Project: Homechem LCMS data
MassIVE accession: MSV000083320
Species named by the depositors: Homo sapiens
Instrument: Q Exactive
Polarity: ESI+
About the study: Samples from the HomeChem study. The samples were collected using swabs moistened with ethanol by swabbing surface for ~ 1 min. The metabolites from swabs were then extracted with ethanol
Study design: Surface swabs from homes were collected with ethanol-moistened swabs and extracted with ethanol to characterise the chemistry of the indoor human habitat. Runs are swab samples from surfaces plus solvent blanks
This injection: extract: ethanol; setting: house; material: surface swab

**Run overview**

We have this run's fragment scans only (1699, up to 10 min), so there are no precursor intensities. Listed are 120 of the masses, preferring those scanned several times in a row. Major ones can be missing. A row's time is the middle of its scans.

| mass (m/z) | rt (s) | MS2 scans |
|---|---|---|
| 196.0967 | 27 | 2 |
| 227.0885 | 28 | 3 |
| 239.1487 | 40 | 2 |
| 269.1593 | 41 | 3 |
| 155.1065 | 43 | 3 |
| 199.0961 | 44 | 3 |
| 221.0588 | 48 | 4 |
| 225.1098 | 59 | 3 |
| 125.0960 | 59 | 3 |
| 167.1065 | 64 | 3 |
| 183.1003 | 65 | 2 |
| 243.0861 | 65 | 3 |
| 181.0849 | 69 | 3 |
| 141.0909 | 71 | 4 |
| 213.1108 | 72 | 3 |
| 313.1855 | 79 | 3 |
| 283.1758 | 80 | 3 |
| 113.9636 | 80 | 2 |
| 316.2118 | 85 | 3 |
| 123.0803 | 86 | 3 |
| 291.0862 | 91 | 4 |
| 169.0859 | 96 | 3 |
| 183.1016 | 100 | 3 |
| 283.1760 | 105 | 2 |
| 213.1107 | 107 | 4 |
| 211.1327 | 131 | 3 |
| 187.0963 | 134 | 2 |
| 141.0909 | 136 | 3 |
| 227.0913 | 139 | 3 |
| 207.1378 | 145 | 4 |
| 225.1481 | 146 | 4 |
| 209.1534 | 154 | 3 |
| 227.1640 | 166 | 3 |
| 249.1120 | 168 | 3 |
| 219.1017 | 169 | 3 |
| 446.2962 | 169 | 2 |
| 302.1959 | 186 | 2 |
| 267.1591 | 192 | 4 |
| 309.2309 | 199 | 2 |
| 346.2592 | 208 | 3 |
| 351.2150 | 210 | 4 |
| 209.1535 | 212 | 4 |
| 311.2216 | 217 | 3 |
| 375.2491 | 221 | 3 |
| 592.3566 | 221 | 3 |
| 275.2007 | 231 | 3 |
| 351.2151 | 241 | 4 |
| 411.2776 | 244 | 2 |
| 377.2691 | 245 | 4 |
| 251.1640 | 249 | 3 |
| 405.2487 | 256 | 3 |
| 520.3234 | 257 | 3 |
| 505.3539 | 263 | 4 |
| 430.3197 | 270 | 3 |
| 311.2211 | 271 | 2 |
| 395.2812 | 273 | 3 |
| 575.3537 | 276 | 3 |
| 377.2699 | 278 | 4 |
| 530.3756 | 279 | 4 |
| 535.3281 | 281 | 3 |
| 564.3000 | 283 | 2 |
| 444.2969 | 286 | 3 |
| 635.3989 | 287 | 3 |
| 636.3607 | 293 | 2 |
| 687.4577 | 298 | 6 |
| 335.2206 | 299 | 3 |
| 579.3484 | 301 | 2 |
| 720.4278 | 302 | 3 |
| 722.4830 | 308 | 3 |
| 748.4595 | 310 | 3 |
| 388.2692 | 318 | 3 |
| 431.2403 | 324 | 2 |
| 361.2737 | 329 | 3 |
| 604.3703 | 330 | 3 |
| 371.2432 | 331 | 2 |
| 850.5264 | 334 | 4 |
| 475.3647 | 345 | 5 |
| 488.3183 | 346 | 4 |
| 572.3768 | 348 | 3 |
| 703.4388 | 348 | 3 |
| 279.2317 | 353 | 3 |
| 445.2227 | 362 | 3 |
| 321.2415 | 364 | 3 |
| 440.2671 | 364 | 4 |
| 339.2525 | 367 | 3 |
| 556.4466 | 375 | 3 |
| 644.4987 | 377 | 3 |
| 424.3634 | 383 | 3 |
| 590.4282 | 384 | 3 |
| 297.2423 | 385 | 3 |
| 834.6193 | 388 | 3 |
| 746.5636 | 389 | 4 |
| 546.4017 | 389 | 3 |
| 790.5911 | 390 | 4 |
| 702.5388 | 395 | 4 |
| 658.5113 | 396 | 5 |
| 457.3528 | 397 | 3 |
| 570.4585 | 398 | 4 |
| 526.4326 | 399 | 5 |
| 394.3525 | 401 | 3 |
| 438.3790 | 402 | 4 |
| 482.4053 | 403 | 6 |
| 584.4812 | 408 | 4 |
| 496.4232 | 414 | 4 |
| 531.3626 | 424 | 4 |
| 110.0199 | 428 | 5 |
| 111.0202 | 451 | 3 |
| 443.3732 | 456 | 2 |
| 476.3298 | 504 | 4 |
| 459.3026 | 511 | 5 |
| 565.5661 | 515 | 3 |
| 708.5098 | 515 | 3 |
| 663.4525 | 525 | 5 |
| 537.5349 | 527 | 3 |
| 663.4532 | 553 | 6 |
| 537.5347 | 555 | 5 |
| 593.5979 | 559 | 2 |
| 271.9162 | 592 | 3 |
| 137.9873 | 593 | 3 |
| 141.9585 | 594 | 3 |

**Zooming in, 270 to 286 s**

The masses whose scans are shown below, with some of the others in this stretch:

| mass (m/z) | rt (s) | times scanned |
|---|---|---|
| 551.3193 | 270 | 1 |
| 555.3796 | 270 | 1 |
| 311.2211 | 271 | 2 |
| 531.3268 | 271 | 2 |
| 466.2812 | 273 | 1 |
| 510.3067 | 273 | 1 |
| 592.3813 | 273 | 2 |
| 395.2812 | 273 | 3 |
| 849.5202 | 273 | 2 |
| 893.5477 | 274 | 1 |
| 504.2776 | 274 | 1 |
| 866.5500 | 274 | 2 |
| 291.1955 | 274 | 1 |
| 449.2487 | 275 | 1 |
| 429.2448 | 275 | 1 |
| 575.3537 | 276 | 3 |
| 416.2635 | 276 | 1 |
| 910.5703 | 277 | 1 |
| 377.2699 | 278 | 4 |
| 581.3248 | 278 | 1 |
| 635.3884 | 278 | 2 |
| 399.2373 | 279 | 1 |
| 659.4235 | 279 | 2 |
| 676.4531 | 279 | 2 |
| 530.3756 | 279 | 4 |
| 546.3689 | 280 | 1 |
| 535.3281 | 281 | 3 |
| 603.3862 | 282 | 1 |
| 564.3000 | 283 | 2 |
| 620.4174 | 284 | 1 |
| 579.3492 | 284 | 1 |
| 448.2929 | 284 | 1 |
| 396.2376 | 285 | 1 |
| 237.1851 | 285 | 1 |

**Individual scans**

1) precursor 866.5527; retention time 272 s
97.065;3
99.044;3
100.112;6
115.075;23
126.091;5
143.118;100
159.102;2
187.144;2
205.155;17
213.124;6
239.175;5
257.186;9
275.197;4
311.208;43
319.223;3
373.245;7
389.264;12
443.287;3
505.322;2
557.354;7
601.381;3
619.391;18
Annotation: Fragments with one fitting formula: 143.118 C7H15N2O+, 126.091 C7H12NO+, 115.075 C6H11O2+, 100.112 C6H14N+.

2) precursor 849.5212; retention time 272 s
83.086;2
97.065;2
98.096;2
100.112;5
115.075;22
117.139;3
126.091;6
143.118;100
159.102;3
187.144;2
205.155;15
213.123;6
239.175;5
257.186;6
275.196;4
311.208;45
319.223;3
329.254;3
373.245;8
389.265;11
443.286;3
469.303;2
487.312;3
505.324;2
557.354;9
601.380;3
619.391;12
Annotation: Fragments with one fitting formula: 143.118 C7H15N2O+, 126.091 C7H12NO+, 115.075 C6H11O2+.

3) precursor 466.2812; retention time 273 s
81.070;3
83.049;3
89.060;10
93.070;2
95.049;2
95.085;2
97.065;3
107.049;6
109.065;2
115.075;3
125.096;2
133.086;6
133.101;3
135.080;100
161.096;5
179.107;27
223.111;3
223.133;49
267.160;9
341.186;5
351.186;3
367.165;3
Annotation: C25H40NO7+; most likely C25H36O7 as [M+NH4]+. No structure assigned. (p = 0.96). Class: Benzene and substituted derivatives.
Possible structures for C25H36O7 [M+NH4]+ (probability):
CC(C)(c1ccc(OCCOCCO)cc1)c1ccc(OCCOCCOCCO)cc1 (in silico): 21%
not listed: 79%
Annotated peaks:
107.049: C7H7O+
135.080: C9H11O+
161.096: C11H13O+
179.107: C11H15O2+
223.133: C13H19O3+
267.160: C15H23O4+

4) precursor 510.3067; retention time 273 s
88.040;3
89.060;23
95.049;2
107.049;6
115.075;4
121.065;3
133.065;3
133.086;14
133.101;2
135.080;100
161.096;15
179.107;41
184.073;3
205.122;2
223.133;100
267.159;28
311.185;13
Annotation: C27H44NO8+; most likely C27H40O8 as [M+NH4]+. No structure assigned. (p = 0.98). Class: Benzene and substituted derivatives.
Possible structures for C27H40O8 [M+NH4]+ (probability):
CC(C)(c1ccc(OCCOCCOCCO)cc1)c1ccc(OCCOCCOCCO)cc1: 25%
CC(C)(c1ccc(OCCOCCO)cc1)c1ccc(OCCOCCOCCOCCO)cc1 (in silico): 8%
CCC(c1ccc(OCCOCCOCCO)cc1)c1ccc(OCCOCCOCCO)cc1: 4%
not listed: 63%
Annotated peaks:
107.049: C7H7O+
115.075: C6H11O2+
135.080: C9H11O+
161.096: C11H13O+
179.107: C11H15O2+
223.133: C13H19O3+
267.159: C15H23O4+
311.185: C17H27O5+

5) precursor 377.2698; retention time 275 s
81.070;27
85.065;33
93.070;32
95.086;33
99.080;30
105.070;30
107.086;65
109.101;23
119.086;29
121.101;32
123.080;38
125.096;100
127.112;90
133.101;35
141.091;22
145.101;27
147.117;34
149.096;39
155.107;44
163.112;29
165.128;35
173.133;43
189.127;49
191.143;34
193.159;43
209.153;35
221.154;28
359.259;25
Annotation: Precursor loses H2O to 359.259. Candidate ion formulas, none certain: C23H37O4+, score 0.88. Assuming C23H37O4+: assigned product ions: 359.259 C23H35O3+, 221.154 C14H21O2+, 209.153 C13H21O2+, 193.159 C13H21O+, 191.143 C13H19O+, 189.127 C13H17O+, 173.133 C13H17+, 165.128 C11H17O+, 163.112 C11H15O+, 155.107 C9H15O2+, 149.096 C10H13O+, 147.117 C11H15+, 145.101 C11H13+, 141.091 C8H13O2+, 133.101 C10H13+, 127.112 C8H15O+, 125.096 C8H13O+, 123.080 C8H11O+, 121.101 C9H13+, 119.086 C9H11+, 109.101 C8H13+, 107.086 C8H11+, 105.070 C8H9+, 99.080 C6H11O+, 95.086 C7H11+, 93.070 C7H9+, 85.065 C5H9O+, 81.070 C6H9+. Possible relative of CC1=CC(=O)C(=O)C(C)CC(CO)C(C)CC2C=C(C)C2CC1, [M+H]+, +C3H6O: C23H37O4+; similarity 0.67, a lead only.

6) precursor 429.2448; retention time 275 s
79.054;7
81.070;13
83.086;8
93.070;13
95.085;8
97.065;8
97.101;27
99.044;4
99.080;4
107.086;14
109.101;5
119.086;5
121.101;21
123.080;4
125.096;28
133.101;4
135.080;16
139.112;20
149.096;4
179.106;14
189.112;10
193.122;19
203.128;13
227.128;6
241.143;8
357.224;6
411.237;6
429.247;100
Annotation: Fragments with one fitting formula: 149.096 C10H13O+, 139.112 C9H15O+, 133.101 C10H13+, 125.096 C8H13O+, 123.080 C8H11O+, 121.101 C9H13+, 119.086 C9H11+, 109.101 C8H13+, 107.086 C8H11+, 99.080 C6H11O+, 99.044 C5H7O2+, 97.101 C7H13+, 97.065 C6H9O+, 95.085 C7H11+, 93.070 C7H9+, 83.086 C6H11+, 81.070 C6H9+, 79.054 C6H7+. Candidate ion formulas, none certain: C17H37N2O10+, score 0.36.

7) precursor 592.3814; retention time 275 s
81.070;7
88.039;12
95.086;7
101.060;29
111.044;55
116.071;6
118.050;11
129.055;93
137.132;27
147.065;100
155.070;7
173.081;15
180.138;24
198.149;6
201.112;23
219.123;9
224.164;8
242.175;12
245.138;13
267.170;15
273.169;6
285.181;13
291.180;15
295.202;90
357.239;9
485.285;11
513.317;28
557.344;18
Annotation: Precursor loses H2O + NH3 to 557.344. Fragments with one fitting formula: 155.070 C8H11O3+, 137.132 C10H17+, 129.055 C6H9O3+, 118.050 C4H8NO3+, 116.071 C5H10NO2+, 111.044 C6H7O2+, 101.060 C5H9O2+, 95.086 C7H11+, 88.039 C3H6NO2+, 81.070 C6H9+. Candidate ion formulas, none certain: C28H54N3O10+, score 0.23; C31H55NNaO8+, score 0.15.

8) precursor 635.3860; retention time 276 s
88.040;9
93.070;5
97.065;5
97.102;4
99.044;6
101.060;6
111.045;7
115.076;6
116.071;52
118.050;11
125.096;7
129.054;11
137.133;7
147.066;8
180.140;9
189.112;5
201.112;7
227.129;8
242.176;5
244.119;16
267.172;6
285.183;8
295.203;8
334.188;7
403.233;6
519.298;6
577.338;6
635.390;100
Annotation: Fragments with one fitting formula: 129.054 C6H9O3+, 125.096 C8H13O+, 118.050 C4H8NO3+, 116.071 C5H10NO2+, 115.076 C6H11O2+, 111.045 C6H7O2+, 101.060 C5H9O2+, 99.044 C5H7O2+, 97.102 C7H13+, 97.065 C6H9O+, 93.070 C7H9+, 88.040 C3H6NO2+.

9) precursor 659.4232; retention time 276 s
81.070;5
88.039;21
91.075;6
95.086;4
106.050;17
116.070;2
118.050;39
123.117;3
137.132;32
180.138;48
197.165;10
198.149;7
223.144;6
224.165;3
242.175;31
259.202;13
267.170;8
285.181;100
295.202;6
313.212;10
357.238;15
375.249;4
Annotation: Fragments with one fitting formula: 137.132 C10H17+, 118.050 C4H8NO3+, 106.050 C3H8NO3+, 91.075 C4H11O2+, 88.039 C3H6NO2+, 81.070 C6H9+. Candidate ion formulas, none certain: C32H59N4O10+, score 0.35.

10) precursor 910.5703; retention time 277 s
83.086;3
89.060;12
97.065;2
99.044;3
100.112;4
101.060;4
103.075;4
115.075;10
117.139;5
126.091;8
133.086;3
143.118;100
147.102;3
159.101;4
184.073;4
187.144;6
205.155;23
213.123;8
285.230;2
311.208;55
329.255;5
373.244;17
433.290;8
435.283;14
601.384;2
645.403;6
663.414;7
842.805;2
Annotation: Fragments with one fitting formula: 143.118 C7H15N2O+, 126.091 C7H12NO+, 117.139 C6H17N2+, 115.075 C6H11O2+, 89.060 C4H9O2+.

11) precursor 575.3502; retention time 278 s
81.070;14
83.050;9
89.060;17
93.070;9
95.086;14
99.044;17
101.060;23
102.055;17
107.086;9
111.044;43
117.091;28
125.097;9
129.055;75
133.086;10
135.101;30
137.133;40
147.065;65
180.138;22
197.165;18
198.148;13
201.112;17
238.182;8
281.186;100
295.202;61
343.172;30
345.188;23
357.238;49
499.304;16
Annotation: Best ion formula, uncertain: C28H51N2O10+. (p = 0.59).
Annotated peaks:
81.070: C6H9+
83.050: C5H7O+
89.060: C4H9O2+
93.070: C7H9+
95.086: C7H11+
99.044: C5H7O2+
101.060: C5H9O2+
102.055: C4H8NO2+
107.086: C8H11+
111.044: C6H7O2+
117.091: C6H13O2+
125.097: C8H13O+
129.055: C6H9O3+
133.086: C6H13O3+
135.101: C6H15O3+
137.133: C10H17+
147.065: C6H11O4+
180.138: C11H18NO+
197.165: C11H21N2O+
198.148: C11H20NO2+
201.112: C10H17O4+
281.186: C15H25N2O3+
295.202: C16H27N2O3+
343.172: C12H27N2O9+
357.238: C18H33N2O5+

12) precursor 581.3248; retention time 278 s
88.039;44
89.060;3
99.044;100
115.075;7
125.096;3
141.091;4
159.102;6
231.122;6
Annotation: Fragments with one fitting formula: 159.102 C8H15O3+, 115.075 C6H11O2+, 99.044 C5H7O2+, 88.039 C3H6NO2+.

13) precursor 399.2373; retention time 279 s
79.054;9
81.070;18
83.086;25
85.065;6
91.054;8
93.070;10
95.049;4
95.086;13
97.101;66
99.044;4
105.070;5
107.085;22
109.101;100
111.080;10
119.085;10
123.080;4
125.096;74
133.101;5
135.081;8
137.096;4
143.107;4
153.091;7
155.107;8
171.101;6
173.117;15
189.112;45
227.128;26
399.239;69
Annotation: C21H35O7+; most likely C21H34O7 as [M+H]+. No structure assigned. (p = 0.73).
Annotated peaks:
79.054: C6H7+
81.070: C6H9+
83.086: C6H11+
85.065: C5H9O+
91.054: C7H7+
93.070: C7H9+
95.049: C6H7O+
95.086: C7H11+
97.101: C7H13+
99.044: C5H7O2+
105.070: C8H9+
107.085: C8H11+
109.101: C8H13+
111.080: C7H11O+
119.085: C9H11+
125.096: C8H13O+
133.101: C10H13+
135.081: C9H11O+
137.096: C9H13O+
143.107: C8H15O2+
153.091: C9H13O2+
155.107: C9H15O2+
171.101: C9H15O3+
173.117: C9H17O3+
189.112: C9H17O4+
227.128: C12H19O4+
399.239: C21H35O7+ precursor

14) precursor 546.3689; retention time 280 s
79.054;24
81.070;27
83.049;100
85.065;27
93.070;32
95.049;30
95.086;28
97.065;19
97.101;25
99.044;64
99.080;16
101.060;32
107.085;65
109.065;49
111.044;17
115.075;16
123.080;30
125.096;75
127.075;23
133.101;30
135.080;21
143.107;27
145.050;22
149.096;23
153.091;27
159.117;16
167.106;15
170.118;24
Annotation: Fragments with one fitting formula: 170.118 C9H16NO2+, 159.117 C12H15+, 143.107 C8H15O2+, 135.080 C9H11O+, 133.101 C10H13+, 127.075 C7H11O2+, 125.096 C8H13O+, 123.080 C8H11O+, 111.044 C6H7O2+, 109.065 C7H9O+, 107.085 C8H11+, 101.060 C5H9O2+, 99.080 C6H11O+, 99.044 C5H7O2+, 97.101 C7H13+, 95.086 C7H11+, 95.049 C6H7O+, 93.070 C7H9+, 85.065 C5H9O+, 83.049 C5H7O+, 81.070 C6H9+, 79.054 C6H7+. Candidate ion formulas, none certain: C34H48N3O3+, score 0.35.

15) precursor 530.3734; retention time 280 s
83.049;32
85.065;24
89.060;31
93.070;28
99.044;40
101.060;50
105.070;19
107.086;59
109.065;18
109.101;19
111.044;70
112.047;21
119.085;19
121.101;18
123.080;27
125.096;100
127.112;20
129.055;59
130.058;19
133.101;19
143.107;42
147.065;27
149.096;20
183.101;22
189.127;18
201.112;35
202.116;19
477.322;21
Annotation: Fragments with one fitting formula: 149.096 C10H13O+, 143.107 C8H15O2+, 133.101 C10H13+, 129.055 C6H9O3+, 127.112 C8H15O+, 125.096 C8H13O+, 123.080 C8H11O+, 121.101 C9H13+, 119.085 C9H11+, 111.044 C6H7O2+, 109.101 C8H13+, 109.065 C7H9O+, 107.086 C8H11+, 105.070 C8H9+, 101.060 C5H9O2+, 99.044 C5H7O2+, 93.070 C7H9+, 89.060 C4H9O2+, 85.065 C5H9O+, 83.049 C5H7O+. Possible markers: 89.060 (polyethylene glycol unit).

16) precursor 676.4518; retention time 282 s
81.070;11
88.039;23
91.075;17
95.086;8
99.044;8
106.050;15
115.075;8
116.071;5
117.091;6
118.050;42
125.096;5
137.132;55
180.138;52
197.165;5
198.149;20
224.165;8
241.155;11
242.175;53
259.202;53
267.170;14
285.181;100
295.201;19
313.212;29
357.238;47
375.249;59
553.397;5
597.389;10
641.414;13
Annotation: Precursor loses H2O + NH3 to 641.414. Fragments with one fitting formula: 137.132 C10H17+, 118.050 C4H8NO3+, 117.091 C6H13O2+, 116.071 C5H10NO2+, 115.075 C6H11O2+, 106.050 C3H8NO3+, 99.044 C5H7O2+, 95.086 C7H11+, 91.075 C4H11O2+, 88.039 C3H6NO2+, 81.070 C6H9+. Candidate ion formulas, none certain: C37H62N3O8+, score 0.27.

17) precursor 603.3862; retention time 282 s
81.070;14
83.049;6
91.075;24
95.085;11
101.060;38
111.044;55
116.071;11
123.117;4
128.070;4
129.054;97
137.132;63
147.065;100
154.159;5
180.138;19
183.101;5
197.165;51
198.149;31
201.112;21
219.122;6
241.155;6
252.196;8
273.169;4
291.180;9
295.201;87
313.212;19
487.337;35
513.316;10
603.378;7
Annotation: Fragments with one fitting formula: 137.132 C10H17+, 129.054 C6H9O3+, 116.071 C5H10NO2+, 111.044 C6H7O2+, 101.060 C5H9O2+, 95.085 C7H11+, 91.075 C4H11O2+, 83.049 C5H7O+, 81.070 C6H9+. Candidate ion formulas, none certain: C30H55N2O10+, score 0.13.

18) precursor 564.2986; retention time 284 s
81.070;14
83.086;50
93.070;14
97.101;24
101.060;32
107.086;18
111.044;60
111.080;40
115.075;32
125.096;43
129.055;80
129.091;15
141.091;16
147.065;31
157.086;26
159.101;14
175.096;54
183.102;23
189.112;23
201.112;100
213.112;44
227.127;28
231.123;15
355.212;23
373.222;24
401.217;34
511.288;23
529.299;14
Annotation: C26H46NO12+; most likely C26H42O12 as [M+NH4]+. No structure assigned. (p = 0.90). Class: Carboxylic acids and derivatives. This scan alone may not settle the call.
Possible structures for C26H42O12 [M+NH4]+ (probability):
O=C(O)CCCCC(=O)OCCCCOC(=O)CCCCC(=O)OCCCCOC(=O)CCCCC(=O)O (in silico): 16%
not listed: 84%
Annotated peaks:
81.070: C6H9+
83.086: C6H11+
93.070: C7H9+
97.101: C7H13+
101.060: C5H9O2+
107.086: C8H11+
111.044: C6H7O2+
111.080: C7H11O+
115.075: C6H11O2+
125.096: C8H13O+
129.055: C6H9O3+
129.091: C7H13O2+
141.091: C8H13O2+
147.065: C6H11O4+
157.086: C8H13O3+
159.101: C8H15O3+
175.096: C8H15O4+
183.102: C10H15O3+
189.112: C9H17O4+
201.112: C10H17O4+
213.112: C11H17O4+
227.127: C12H19O4+
231.123: C11H19O5+
355.212: C19H31O6+
373.222: C19H33O7+
401.217: C20H33O8+

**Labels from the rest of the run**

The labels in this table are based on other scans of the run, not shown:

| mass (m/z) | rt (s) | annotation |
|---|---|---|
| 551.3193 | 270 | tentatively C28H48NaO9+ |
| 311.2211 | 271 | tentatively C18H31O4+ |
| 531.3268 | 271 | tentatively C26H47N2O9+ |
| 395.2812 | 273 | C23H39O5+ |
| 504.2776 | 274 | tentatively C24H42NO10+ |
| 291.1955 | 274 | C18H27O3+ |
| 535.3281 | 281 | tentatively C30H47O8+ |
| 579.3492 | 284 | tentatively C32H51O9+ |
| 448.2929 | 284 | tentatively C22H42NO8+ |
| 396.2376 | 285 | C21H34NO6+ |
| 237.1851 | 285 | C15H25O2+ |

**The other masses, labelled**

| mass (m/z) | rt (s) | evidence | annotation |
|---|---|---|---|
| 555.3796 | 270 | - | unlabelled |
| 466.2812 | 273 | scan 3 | probably C25H36O7 [M+NH4]+ |
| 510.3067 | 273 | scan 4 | probably C27H40O8 [M+NH4]+ |
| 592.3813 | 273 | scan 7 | unlabelled |
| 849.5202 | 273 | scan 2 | unlabelled |
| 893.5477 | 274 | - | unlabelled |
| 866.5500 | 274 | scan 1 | unlabelled |
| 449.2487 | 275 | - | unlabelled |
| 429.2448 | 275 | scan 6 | unlabelled |
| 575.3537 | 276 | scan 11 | tentatively C28H51N2O10+ |
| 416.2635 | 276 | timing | probably [M+NH4]+ of the molecule that gives 399.2373 (C21H34O7) |
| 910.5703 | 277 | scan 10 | unlabelled |
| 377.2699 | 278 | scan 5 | unlabelled |
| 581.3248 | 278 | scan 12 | unlabelled |
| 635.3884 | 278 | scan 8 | unlabelled |
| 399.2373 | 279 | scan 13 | probably C21H34O7 [M+H]+ |
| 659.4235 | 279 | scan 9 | unlabelled |
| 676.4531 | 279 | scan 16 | unlabelled |
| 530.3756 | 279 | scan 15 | unlabelled |
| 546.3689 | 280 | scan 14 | unlabelled |
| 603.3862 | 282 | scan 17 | unlabelled |
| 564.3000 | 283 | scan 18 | probably C26H42O12 [M+NH4]+ |
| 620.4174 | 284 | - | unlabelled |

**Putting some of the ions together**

- At 279 s, 2 masses probably come from one molecule, C21H34O7: 399.2373 [M+H]+ and 416.2635 [M+NH4]+.